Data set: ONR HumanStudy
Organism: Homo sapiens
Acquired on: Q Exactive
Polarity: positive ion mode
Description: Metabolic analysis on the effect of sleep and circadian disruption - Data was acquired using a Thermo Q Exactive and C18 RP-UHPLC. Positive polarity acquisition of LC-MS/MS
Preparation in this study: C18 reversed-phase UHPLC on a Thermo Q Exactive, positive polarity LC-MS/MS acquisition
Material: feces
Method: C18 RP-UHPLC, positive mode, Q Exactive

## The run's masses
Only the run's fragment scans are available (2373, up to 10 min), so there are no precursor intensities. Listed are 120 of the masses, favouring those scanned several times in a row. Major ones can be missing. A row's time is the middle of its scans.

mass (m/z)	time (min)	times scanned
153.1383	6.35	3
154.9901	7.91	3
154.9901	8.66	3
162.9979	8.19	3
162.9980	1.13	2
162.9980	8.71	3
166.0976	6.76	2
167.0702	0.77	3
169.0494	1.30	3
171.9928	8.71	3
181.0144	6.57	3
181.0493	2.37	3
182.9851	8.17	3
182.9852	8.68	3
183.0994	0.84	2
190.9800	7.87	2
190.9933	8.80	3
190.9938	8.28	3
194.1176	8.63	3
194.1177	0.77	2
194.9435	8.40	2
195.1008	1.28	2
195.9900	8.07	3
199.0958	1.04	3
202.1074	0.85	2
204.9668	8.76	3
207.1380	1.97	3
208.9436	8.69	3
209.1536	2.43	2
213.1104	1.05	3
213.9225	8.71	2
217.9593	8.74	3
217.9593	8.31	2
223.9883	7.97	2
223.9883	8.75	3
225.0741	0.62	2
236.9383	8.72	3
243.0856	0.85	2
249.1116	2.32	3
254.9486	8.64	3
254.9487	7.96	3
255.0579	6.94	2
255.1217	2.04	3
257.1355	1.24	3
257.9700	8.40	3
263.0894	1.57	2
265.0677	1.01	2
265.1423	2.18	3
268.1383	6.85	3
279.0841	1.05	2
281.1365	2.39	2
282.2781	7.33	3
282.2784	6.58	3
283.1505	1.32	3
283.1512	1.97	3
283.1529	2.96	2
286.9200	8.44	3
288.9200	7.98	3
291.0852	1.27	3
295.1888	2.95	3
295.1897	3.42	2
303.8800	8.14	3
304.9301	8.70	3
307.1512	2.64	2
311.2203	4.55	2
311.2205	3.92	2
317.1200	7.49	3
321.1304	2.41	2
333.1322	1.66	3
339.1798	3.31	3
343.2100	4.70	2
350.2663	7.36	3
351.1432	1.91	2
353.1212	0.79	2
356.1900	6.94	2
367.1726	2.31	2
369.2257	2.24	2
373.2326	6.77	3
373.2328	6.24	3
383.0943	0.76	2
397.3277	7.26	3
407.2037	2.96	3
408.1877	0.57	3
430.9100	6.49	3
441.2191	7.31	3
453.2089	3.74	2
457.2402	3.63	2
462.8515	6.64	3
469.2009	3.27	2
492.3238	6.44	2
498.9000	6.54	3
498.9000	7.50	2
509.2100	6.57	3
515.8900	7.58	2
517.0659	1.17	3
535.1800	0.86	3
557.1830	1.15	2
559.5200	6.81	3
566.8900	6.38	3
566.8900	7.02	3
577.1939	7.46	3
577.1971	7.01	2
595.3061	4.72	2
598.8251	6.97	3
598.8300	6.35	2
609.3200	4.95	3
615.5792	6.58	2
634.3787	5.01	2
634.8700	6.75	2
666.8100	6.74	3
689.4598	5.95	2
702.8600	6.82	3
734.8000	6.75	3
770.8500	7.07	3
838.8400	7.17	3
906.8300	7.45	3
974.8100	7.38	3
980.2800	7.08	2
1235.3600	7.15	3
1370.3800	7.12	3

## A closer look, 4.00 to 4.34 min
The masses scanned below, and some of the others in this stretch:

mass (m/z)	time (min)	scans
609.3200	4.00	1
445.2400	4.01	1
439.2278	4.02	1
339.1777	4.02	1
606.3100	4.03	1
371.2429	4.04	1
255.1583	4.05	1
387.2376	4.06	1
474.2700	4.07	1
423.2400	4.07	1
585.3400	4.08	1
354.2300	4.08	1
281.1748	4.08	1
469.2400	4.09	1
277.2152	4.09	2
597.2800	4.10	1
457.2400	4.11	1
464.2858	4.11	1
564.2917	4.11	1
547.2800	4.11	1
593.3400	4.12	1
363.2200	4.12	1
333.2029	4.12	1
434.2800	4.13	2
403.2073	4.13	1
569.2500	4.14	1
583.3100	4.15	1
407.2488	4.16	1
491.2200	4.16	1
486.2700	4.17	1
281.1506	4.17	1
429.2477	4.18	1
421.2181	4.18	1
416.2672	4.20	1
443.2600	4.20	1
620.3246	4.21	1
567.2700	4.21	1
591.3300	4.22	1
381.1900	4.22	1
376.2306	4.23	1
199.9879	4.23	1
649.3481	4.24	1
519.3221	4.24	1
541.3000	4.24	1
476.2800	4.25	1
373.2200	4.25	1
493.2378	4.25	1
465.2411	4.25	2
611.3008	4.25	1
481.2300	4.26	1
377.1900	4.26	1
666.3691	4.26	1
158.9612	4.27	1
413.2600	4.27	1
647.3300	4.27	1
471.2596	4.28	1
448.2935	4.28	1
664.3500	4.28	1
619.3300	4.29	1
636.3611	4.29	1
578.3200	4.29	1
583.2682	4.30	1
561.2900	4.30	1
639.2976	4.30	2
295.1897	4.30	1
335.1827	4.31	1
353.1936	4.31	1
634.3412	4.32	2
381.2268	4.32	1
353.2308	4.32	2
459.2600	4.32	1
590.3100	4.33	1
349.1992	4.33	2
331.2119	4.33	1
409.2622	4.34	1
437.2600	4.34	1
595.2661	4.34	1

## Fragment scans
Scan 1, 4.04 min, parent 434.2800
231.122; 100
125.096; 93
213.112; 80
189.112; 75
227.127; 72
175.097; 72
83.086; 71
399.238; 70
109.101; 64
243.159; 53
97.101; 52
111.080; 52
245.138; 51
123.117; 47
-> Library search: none. No formula scored well. Low-mass fragments fit 123.117 C9H15+, 109.101 C8H13+, 97.101 C7H13+, 83.086 C6H11+.

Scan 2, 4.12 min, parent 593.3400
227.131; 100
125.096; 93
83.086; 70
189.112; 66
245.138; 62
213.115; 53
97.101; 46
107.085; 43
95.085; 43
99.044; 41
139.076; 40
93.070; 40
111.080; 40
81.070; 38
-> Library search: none. No formula scored well. Low-mass fragments fit 107.085 C8H11+, 97.101 C7H13+, 95.085 C7H11+, 93.070 C7H9+, 83.086 C6H11+, 81.070 C6H9+.

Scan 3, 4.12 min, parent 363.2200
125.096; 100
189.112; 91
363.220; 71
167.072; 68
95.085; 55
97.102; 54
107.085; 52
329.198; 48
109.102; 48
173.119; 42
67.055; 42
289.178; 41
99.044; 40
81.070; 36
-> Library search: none. No formula scored well. Low-mass fragments fit 109.102 C8H13+, 107.085 C8H11+, 97.102 C7H13+, 95.085 C7H11+, 81.070 C6H9+, 67.055 C5H7+.

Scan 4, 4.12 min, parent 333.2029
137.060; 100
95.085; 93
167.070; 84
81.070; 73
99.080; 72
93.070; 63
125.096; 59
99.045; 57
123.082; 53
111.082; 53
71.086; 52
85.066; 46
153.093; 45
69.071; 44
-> Best ion formula, uncertain: C20H29O4+. A better scan would help confirm this. Confidence 0.68.
Peak assignments: 69.071 C5H9+ | 71.086 C5H11+ | 81.070 C6H9+ | 85.066 C5H9O+ | 93.070 C7H9+ | 95.085 C7H11+ | 99.045 C5H7O2+ | 99.080 C6H11O+ | 111.082 C7H11O+ | 137.060 C8H9O2+ (loss of C12H20O2) | 167.070 C9H11O3+ (loss of C11H18O)

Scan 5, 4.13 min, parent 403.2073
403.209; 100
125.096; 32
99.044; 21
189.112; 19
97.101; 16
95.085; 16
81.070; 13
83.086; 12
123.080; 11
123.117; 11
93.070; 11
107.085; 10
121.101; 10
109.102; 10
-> A weak lead: MG 18:5;O2, C21H32O6, [M+Na]+. Another ion of the same compound would help confirm this. Confidence 0.65.
Peak assignments: 81.070 C6H9+ | 83.086 C6H11+ | 93.070 C7H9+ | 95.085 C7H11+ | 97.101 C7H13+ | 99.044 C5H7O2+ | 107.085 C8H11+ | 109.102 C8H13+ | 123.117 C9H15+ | 189.112 C9H17O4+ | 403.209 precursor

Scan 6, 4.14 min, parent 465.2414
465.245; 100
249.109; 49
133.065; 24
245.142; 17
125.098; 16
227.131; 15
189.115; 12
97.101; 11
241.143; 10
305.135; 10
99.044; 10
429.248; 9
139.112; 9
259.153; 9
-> Best ion formula, uncertain: C23H38NaO8+. Confidence 0.56.
Peak assignments: 97.101 C7H13+ | 99.044 C5H7O2+ | 133.065 C9H9O+ | 139.112 C9H15O+ | 249.109 C12H18NaO4+ | 305.135 C15H22NaO5+ (loss of C8H16O3) | 465.245 precursor

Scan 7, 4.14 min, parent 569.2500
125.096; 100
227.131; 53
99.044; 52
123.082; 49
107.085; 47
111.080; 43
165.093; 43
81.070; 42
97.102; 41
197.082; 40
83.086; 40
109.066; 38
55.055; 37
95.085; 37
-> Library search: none. No formula scored well. Low-mass fragments fit 109.066 C7H9O+, 97.102 C7H13+, 95.085 C7H11+, 83.086 C6H11+, 81.070 C6H9+, 55.055 C4H7+.

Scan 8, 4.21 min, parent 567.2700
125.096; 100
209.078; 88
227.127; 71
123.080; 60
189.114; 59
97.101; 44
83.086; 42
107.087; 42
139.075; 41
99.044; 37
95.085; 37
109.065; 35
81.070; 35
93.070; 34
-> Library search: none. No formula scored well. Low-mass fragments fit 107.087 C8H11+, 97.101 C7H13+, 95.085 C7H11+, 93.070 C7H9+, 83.086 C6H11+, 81.070 C6H9+.

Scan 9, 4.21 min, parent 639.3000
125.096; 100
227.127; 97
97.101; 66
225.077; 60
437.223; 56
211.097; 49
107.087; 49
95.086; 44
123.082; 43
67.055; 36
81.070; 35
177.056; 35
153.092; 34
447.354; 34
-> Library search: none. No formula scored well. Low-mass fragments fit 107.087 C8H11+, 97.101 C7H13+, 95.086 C7H11+, 81.070 C6H9+, 67.055 C5H7+.

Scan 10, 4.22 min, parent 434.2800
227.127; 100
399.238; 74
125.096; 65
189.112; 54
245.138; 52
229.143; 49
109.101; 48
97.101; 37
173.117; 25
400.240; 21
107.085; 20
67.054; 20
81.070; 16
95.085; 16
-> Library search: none. No formula scored well. Low-mass fragments fit 109.101 C8H13+, 107.085 C8H11+, 97.101 C7H13+, 95.085 C7H11+, 81.070 C6H9+, 67.054 C5H7+.

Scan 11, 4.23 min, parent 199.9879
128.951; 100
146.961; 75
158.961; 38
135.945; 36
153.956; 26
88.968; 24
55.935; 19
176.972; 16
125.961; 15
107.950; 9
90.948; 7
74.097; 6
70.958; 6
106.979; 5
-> Reads as inorganic or metal-containing ion. Confidence 0.80.

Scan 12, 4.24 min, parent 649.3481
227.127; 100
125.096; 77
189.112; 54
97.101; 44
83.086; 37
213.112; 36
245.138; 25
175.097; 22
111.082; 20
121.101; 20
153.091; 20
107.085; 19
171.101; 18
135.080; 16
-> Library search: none. No formula scored well. Low-mass fragments fit 111.082 C7H11O+, 107.085 C8H11+, 97.101 C7H13+, 83.086 C6H11+.

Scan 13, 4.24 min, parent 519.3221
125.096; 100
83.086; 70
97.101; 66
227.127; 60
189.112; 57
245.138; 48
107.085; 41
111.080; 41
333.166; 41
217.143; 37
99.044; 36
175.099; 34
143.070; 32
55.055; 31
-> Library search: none. No formula scored well. Low-mass fragments fit 107.085 C8H11+, 97.101 C7H13+, 83.086 C6H11+, 55.055 C4H7+.

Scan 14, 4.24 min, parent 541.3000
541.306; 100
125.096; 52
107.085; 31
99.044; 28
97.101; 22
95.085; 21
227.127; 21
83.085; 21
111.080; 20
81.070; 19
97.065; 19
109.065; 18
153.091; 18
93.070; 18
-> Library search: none. Formula candidates: C28H45O10+, score 0.15. Low-mass fragments fit 107.085 C8H11+, 97.101 C7H13+, 95.085 C7H11+, 93.070 C7H9+, 83.085 C6H11+, 81.070 C6H9+.

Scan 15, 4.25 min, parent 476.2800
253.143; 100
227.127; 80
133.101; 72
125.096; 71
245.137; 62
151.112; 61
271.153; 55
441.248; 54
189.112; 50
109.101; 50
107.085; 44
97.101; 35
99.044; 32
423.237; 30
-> Likely formula C23H38O9 ([M+NH4]+, ion C23H42NO9+). A better scan would help confirm this. Confidence 0.88.
Peak assignments: 97.101 C7H13+ | 99.044 C5H7O2+ | 107.085 C8H11+ | 109.101 C8H13+ | 133.101 C10H13+ | 151.112 C10H15O+ | 189.112 C9H17O4+ | 227.127 C12H19O4+ | 245.137 C12H21O5+ | 253.143 C14H21O4+ | 271.153 C14H23O5+ | 423.237 C23H35O7+ (loss of 2 H2O + NH3) | 441.248 C23H37O8+ (loss of H2O + NH3)

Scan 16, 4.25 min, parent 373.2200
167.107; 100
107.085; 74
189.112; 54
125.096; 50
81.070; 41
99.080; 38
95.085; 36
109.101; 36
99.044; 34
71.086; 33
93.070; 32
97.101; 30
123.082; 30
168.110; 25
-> Likely formula C19H32O7 ([M+H]+, ion C19H33O7+). A better scan would help confirm this. Confidence 0.76.
Peak assignments: 71.086 C5H11+ | 81.070 C6H9+ | 93.070 C7H9+ | 95.085 C7H11+ | 97.101 C7H13+ | 99.044 C5H7O2+ | 99.080 C6H11O+ | 107.085 C8H11+ | 109.101 C8H13+ | 167.107 C10H15O2+ | 189.112 C9H17O4+ (loss of C10H16O3)

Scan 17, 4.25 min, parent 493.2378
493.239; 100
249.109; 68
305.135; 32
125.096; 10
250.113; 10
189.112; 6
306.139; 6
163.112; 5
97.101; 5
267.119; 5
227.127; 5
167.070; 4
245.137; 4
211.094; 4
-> Likely formula C24H38O9 ([M+Na]+, ion C24H38NaO9+). Confidence 0.85.
Peak assignments: 97.101 C7H13+ | 163.112 C11H15O+ | 167.070 C9H11O3+ | 189.112 C9H17O4+ | 211.094 C9H16NaO4+ | 249.109 C12H18NaO4+ | 305.135 C15H22NaO5+ (loss of C9H16O4) | 493.239 precursor

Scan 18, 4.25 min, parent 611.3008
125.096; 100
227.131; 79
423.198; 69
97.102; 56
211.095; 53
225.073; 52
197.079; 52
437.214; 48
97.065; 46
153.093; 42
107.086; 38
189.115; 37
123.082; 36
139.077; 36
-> Best ion formula, uncertain: C29H48NaO12+.
Peak assignments: 97.065 C6H9O+ | 97.102 C7H13+ | 107.086 C8H11+ | 197.079 C8H14NaO4+ | 225.073 C9H14NaO5+

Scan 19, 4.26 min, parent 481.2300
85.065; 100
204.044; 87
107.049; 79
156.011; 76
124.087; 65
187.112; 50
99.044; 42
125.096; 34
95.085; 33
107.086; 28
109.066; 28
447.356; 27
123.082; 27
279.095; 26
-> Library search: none. No formula scored well. Low-mass fragments fit 109.066 C7H9O+, 107.086 C8H11+, 95.085 C7H11+.

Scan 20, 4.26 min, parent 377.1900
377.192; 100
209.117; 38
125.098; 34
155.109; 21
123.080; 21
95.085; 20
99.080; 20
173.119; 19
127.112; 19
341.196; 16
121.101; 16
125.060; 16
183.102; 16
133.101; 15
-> Best ion formula, uncertain: C19H30NaO6+. Another ion of the same compound would help confirm this. Confidence 0.88.
Peak assignments: 95.085 C7H11+ | 99.080 C6H11O+ | 125.060 C7H9O2+ | 127.112 C8H15O+ | 133.101 C10H13+ | 183.102 C10H15O3+ (loss of C9H15NaO3) | 209.117 C12H17O3+ (loss of C7H13NaO3) | 377.192 precursor

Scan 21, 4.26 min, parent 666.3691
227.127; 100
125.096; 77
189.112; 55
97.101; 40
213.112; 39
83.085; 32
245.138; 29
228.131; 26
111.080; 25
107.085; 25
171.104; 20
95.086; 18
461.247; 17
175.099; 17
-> Best ion formula, uncertain: C31H56NO14+. Confidence 0.79.
Peak assignments: 83.085 C6H11+ | 95.086 C7H11+ | 97.101 C7H13+ | 107.085 C8H11+ | 111.080 C7H11O+ | 189.112 C9H17O4+ | 213.112 C11H17O4+ | 227.127 C12H19O4+ | 245.138 C12H21O5+

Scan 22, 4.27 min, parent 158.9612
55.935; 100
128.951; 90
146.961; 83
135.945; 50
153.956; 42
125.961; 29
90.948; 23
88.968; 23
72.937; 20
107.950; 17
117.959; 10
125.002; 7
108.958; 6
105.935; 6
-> Reads as inorganic or metal-containing ion. Confidence 0.80.

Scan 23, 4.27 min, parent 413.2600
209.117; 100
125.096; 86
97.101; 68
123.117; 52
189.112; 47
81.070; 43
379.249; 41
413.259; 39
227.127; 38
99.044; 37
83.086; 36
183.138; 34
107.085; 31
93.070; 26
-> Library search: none. No formula scored well. Low-mass fragments fit 123.117 C9H15+, 107.085 C8H11+, 97.101 C7H13+, 93.070 C7H9+, 83.086 C6H11+, 81.070 C6H9+.

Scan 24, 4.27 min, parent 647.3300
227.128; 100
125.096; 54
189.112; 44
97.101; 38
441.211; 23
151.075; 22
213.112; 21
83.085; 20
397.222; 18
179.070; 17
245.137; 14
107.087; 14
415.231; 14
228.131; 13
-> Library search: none. No formula scored well. Low-mass fragments fit 107.087 C8H11+, 97.101 C7H13+, 83.085 C6H11+.

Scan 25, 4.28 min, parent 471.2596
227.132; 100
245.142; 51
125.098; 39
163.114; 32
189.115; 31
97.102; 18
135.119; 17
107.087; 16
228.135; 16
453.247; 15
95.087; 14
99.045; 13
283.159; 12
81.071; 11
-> Appears at about the same time as scan 17, and the two masses fit one molecule, C24H38O9, as [M+Na]+ there and [M+H]+ here. The ion is then C24H39O9+.

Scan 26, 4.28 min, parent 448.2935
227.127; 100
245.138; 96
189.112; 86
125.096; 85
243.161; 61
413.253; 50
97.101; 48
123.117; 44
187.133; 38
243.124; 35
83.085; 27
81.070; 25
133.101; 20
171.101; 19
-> Best ion formula, uncertain: C22H42NO8+.
Peak assignments: 81.070 C6H9+ | 83.085 C6H11+ | 97.101 C7H13+ | 123.117 C9H15+ | 133.101 C10H13+ | 171.101 C9H15O3+ | 187.133 C10H19O3+ | 189.112 C9H17O4+ | 227.127 C12H19O4+ | 243.124 C12H19O5+ | 243.161 C13H23O4+ | 245.138 C12H21O5+ | 413.253 C22H37O7+ (loss of H2O + NH3)

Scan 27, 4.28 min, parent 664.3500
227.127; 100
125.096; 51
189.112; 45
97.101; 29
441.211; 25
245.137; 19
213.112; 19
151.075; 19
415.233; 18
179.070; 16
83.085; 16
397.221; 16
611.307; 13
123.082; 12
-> Best ion formula, uncertain: C31H54NO14+. Confidence 0.59.
Peak assignments: 83.085 C6H11+ | 97.101 C7H13+ | 151.075 C9H11O2+ | 179.070 C10H11O3+ | 189.112 C9H17O4+ | 213.112 C11H17O4+ | 227.127 C12H19O4+ | 245.137 C12H21O5+ | 397.221 C21H33O7+ | 415.233 C21H35O8+ | 441.211 C22H33O9+ | 611.307 C31H47O12+ (loss of 2 H2O + NH3)

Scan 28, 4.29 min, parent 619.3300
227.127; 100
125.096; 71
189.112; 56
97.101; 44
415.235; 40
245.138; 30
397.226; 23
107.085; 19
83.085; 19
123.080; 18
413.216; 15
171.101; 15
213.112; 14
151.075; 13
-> Likely formula C30H50O13 ([M+H]+, ion C30H51O13+). A better scan would help confirm this. Confidence 0.79.
Peak assignments: 83.085 C6H11+ | 97.101 C7H13+ | 107.085 C8H11+ | 151.075 C9H11O2+ | 171.101 C9H15O3+ | 189.112 C9H17O4+ | 213.112 C11H17O4+ | 227.127 C12H19O4+ | 245.138 C12H21O5+ | 413.216 C21H33O8+ | 415.235 C21H35O8+

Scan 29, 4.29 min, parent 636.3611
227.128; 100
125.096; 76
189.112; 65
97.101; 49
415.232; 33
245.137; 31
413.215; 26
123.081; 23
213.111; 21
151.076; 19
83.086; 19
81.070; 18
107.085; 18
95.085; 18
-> Comes out with scan 28, and together they fit one molecule, C30H50O13, as [M+H]+ there and [M+NH4]+ here. So this ion is probably C30H54NO13+.
Peak assignments: 81.070 C6H9+ | 83.086 C6H11+ | 95.085 C7H11+ | 97.101 C7H13+ | 107.085 C8H11+ | 151.076 C9H11O2+ | 189.112 C9H17O4+ | 213.111 C11H17O4+ | 227.128 C12H19O4+ | 245.137 C12H21O5+ | 413.215 C21H33O8+ | 415.232 C21H35O8+

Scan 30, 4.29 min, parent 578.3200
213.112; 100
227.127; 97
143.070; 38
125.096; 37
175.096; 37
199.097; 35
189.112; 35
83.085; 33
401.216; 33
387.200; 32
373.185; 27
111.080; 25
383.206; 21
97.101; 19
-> Best ion formula, uncertain: C27H48NO12+.
Peak assignments: 83.085 C6H11+ | 97.101 C7H13+ | 111.080 C7H11O+ | 143.070 C7H11O3+ | 175.096 C8H15O4+ | 189.112 C9H17O4+ | 199.097 C10H15O4+ | 213.112 C11H17O4+ | 227.127 C12H19O4+ | 373.185 C18H29O8+ | 383.206 C20H31O7+ (loss of C7H17NO5) | 387.200 C19H31O8+ (loss of C8H17NO4) | 401.216 C20H33O8+ (loss of C7H15NO4)

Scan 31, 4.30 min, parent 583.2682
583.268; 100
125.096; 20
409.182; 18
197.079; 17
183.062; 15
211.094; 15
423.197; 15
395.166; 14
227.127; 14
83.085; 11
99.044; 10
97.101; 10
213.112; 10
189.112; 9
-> Best ion formula, uncertain: C27H44NaO12+.
Peak assignments: 83.085 C6H11+ | 97.101 C7H13+ | 99.044 C5H7O2+ | 183.062 C7H12NaO4+ | 189.112 C9H17O4+ | 197.079 C8H14NaO4+ | 211.094 C9H16NaO4+ | 213.112 C11H17O4+ | 395.166 C18H28NaO8+ (loss of C9H16O4) | 583.268 precursor

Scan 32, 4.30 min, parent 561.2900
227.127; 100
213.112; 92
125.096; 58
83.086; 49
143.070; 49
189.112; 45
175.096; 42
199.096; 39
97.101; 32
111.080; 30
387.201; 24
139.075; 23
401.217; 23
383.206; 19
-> Best ion formula, uncertain: C27H45O12+.
Peak assignments: 83.086 C6H11+ | 97.101 C7H13+ | 111.080 C7H11O+ | 139.075 C8H11O2+ | 143.070 C7H11O3+ | 175.096 C8H15O4+ | 189.112 C9H17O4+ | 199.096 C10H15O4+ | 213.112 C11H17O4+ | 227.127 C12H19O4+ | 383.206 C20H31O7+ (loss of C7H14O5) | 387.201 C19H31O8+ (loss of C8H14O4) | 401.217 C20H33O8+ (loss of C7H12O4)

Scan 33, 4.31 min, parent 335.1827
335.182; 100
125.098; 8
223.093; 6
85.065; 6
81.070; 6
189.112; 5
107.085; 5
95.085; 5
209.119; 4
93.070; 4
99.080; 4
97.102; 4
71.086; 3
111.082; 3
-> Best ion formula, uncertain: C19H27O5+. Another ion of the same compound would help confirm this. Confidence 0.71.
Peak assignments: 71.086 C5H11+ | 81.070 C6H9+ | 85.065 C5H9O+ | 93.070 C7H9+ | 95.085 C7H11+ | 97.102 C7H13+ | 99.080 C6H11O+ | 107.085 C8H11+ | 111.082 C7H11O+ | 189.112 C9H17O4+ (loss of C10H10O) | 209.119 C12H17O3+ (loss of C7H10O2) | 335.182 precursor

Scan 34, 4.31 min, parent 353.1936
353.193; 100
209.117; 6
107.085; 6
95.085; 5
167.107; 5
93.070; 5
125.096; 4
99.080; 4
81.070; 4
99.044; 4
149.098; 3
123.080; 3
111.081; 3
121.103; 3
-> Likely formula C19H28O6 ([M+H]+, ion C19H29O6+). Confidence 0.75.
Peak assignments: 81.070 C6H9+ | 93.070 C7H9+ | 95.085 C7H11+ | 99.044 C5H7O2+ | 99.080 C6H11O+ | 107.085 C8H11+ | 111.081 C7H11O+ | 167.107 C10H15O2+ (loss of C9H14O4) | 209.117 C12H17O3+ (loss of C7H12O3) | 353.193 precursor

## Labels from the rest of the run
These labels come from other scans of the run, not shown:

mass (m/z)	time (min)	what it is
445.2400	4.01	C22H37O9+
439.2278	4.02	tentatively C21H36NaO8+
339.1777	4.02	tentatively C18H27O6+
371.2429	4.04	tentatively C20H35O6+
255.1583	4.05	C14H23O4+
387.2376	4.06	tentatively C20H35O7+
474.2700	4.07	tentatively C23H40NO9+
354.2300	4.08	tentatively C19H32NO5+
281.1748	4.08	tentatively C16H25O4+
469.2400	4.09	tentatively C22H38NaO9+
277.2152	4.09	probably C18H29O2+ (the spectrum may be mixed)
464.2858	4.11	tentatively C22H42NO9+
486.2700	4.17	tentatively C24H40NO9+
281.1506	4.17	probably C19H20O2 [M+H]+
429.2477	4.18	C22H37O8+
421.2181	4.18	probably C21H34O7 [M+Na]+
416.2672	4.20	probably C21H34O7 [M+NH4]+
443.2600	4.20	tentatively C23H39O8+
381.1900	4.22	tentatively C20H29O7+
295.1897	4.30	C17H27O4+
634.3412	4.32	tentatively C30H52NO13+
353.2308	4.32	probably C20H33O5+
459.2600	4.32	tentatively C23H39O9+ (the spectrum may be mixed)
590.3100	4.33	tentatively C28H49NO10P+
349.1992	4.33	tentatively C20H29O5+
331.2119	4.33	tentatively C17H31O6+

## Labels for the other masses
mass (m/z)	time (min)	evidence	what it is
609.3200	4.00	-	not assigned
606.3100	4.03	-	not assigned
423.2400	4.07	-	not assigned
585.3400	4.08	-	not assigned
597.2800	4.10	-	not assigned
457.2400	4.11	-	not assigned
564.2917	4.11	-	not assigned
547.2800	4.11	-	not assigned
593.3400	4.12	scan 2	not assigned
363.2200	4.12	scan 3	not assigned
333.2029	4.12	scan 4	tentatively C20H29O4+
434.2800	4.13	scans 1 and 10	not assigned
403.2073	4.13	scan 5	tentatively MG 18:5;O2, C21H32O6 [M+Na]+
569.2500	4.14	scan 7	not assigned
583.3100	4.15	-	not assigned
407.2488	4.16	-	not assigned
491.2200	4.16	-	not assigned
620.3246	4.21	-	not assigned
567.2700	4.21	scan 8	not assigned
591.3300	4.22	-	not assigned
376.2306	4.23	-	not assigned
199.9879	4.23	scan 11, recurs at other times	probably an inorganic or metal-containing ion (perhaps background, or a peak's tail)
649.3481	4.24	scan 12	not assigned
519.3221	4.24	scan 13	not assigned
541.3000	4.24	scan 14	not assigned
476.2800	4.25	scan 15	probably C23H38O9 [M+NH4]+
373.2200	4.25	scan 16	probably C19H32O7 [M+H]+
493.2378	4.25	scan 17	probably C24H38O9 [M+Na]+
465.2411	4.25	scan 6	tentatively C23H38NaO8+
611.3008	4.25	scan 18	tentatively C29H48NaO12+
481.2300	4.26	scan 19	not assigned
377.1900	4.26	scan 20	tentatively C19H30NaO6+
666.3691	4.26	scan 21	tentatively C31H56NO14+
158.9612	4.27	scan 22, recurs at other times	probably an inorganic or metal-containing ion (perhaps background, or a peak's tail)
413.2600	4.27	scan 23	not assigned
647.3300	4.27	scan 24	not assigned
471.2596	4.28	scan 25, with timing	probably [M+H]+ of the molecule that gives 493.2378 (C24H38O9)
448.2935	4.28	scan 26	tentatively C22H42NO8+
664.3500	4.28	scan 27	tentatively C31H54NO14+
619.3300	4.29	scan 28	probably C30H50O13 [M+H]+
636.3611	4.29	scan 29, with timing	probably [M+NH4]+ of the molecule that gives 619.3300 (C30H50O13)
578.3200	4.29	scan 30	tentatively C27H48NO12+
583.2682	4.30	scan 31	tentatively C27H44NaO12+
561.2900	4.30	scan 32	tentatively C27H45O12+
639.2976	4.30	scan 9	not assigned
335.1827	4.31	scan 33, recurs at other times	tentatively C19H27O5+ (perhaps background, or a peak's tail)
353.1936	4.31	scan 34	probably C19H28O6 [M+H]+
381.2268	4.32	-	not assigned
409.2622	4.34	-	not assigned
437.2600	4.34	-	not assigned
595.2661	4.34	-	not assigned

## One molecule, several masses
- At 4.25 min, 2 masses probably come from one molecule, C24H38O9: 493.2378 [M+Na]+ and 471.2596 [M+H]+.
- At 4.29 min, 2 masses probably come from one molecule, C30H50O13: 619.3300 [M+H]+ and 636.3611 [M+NH4]+.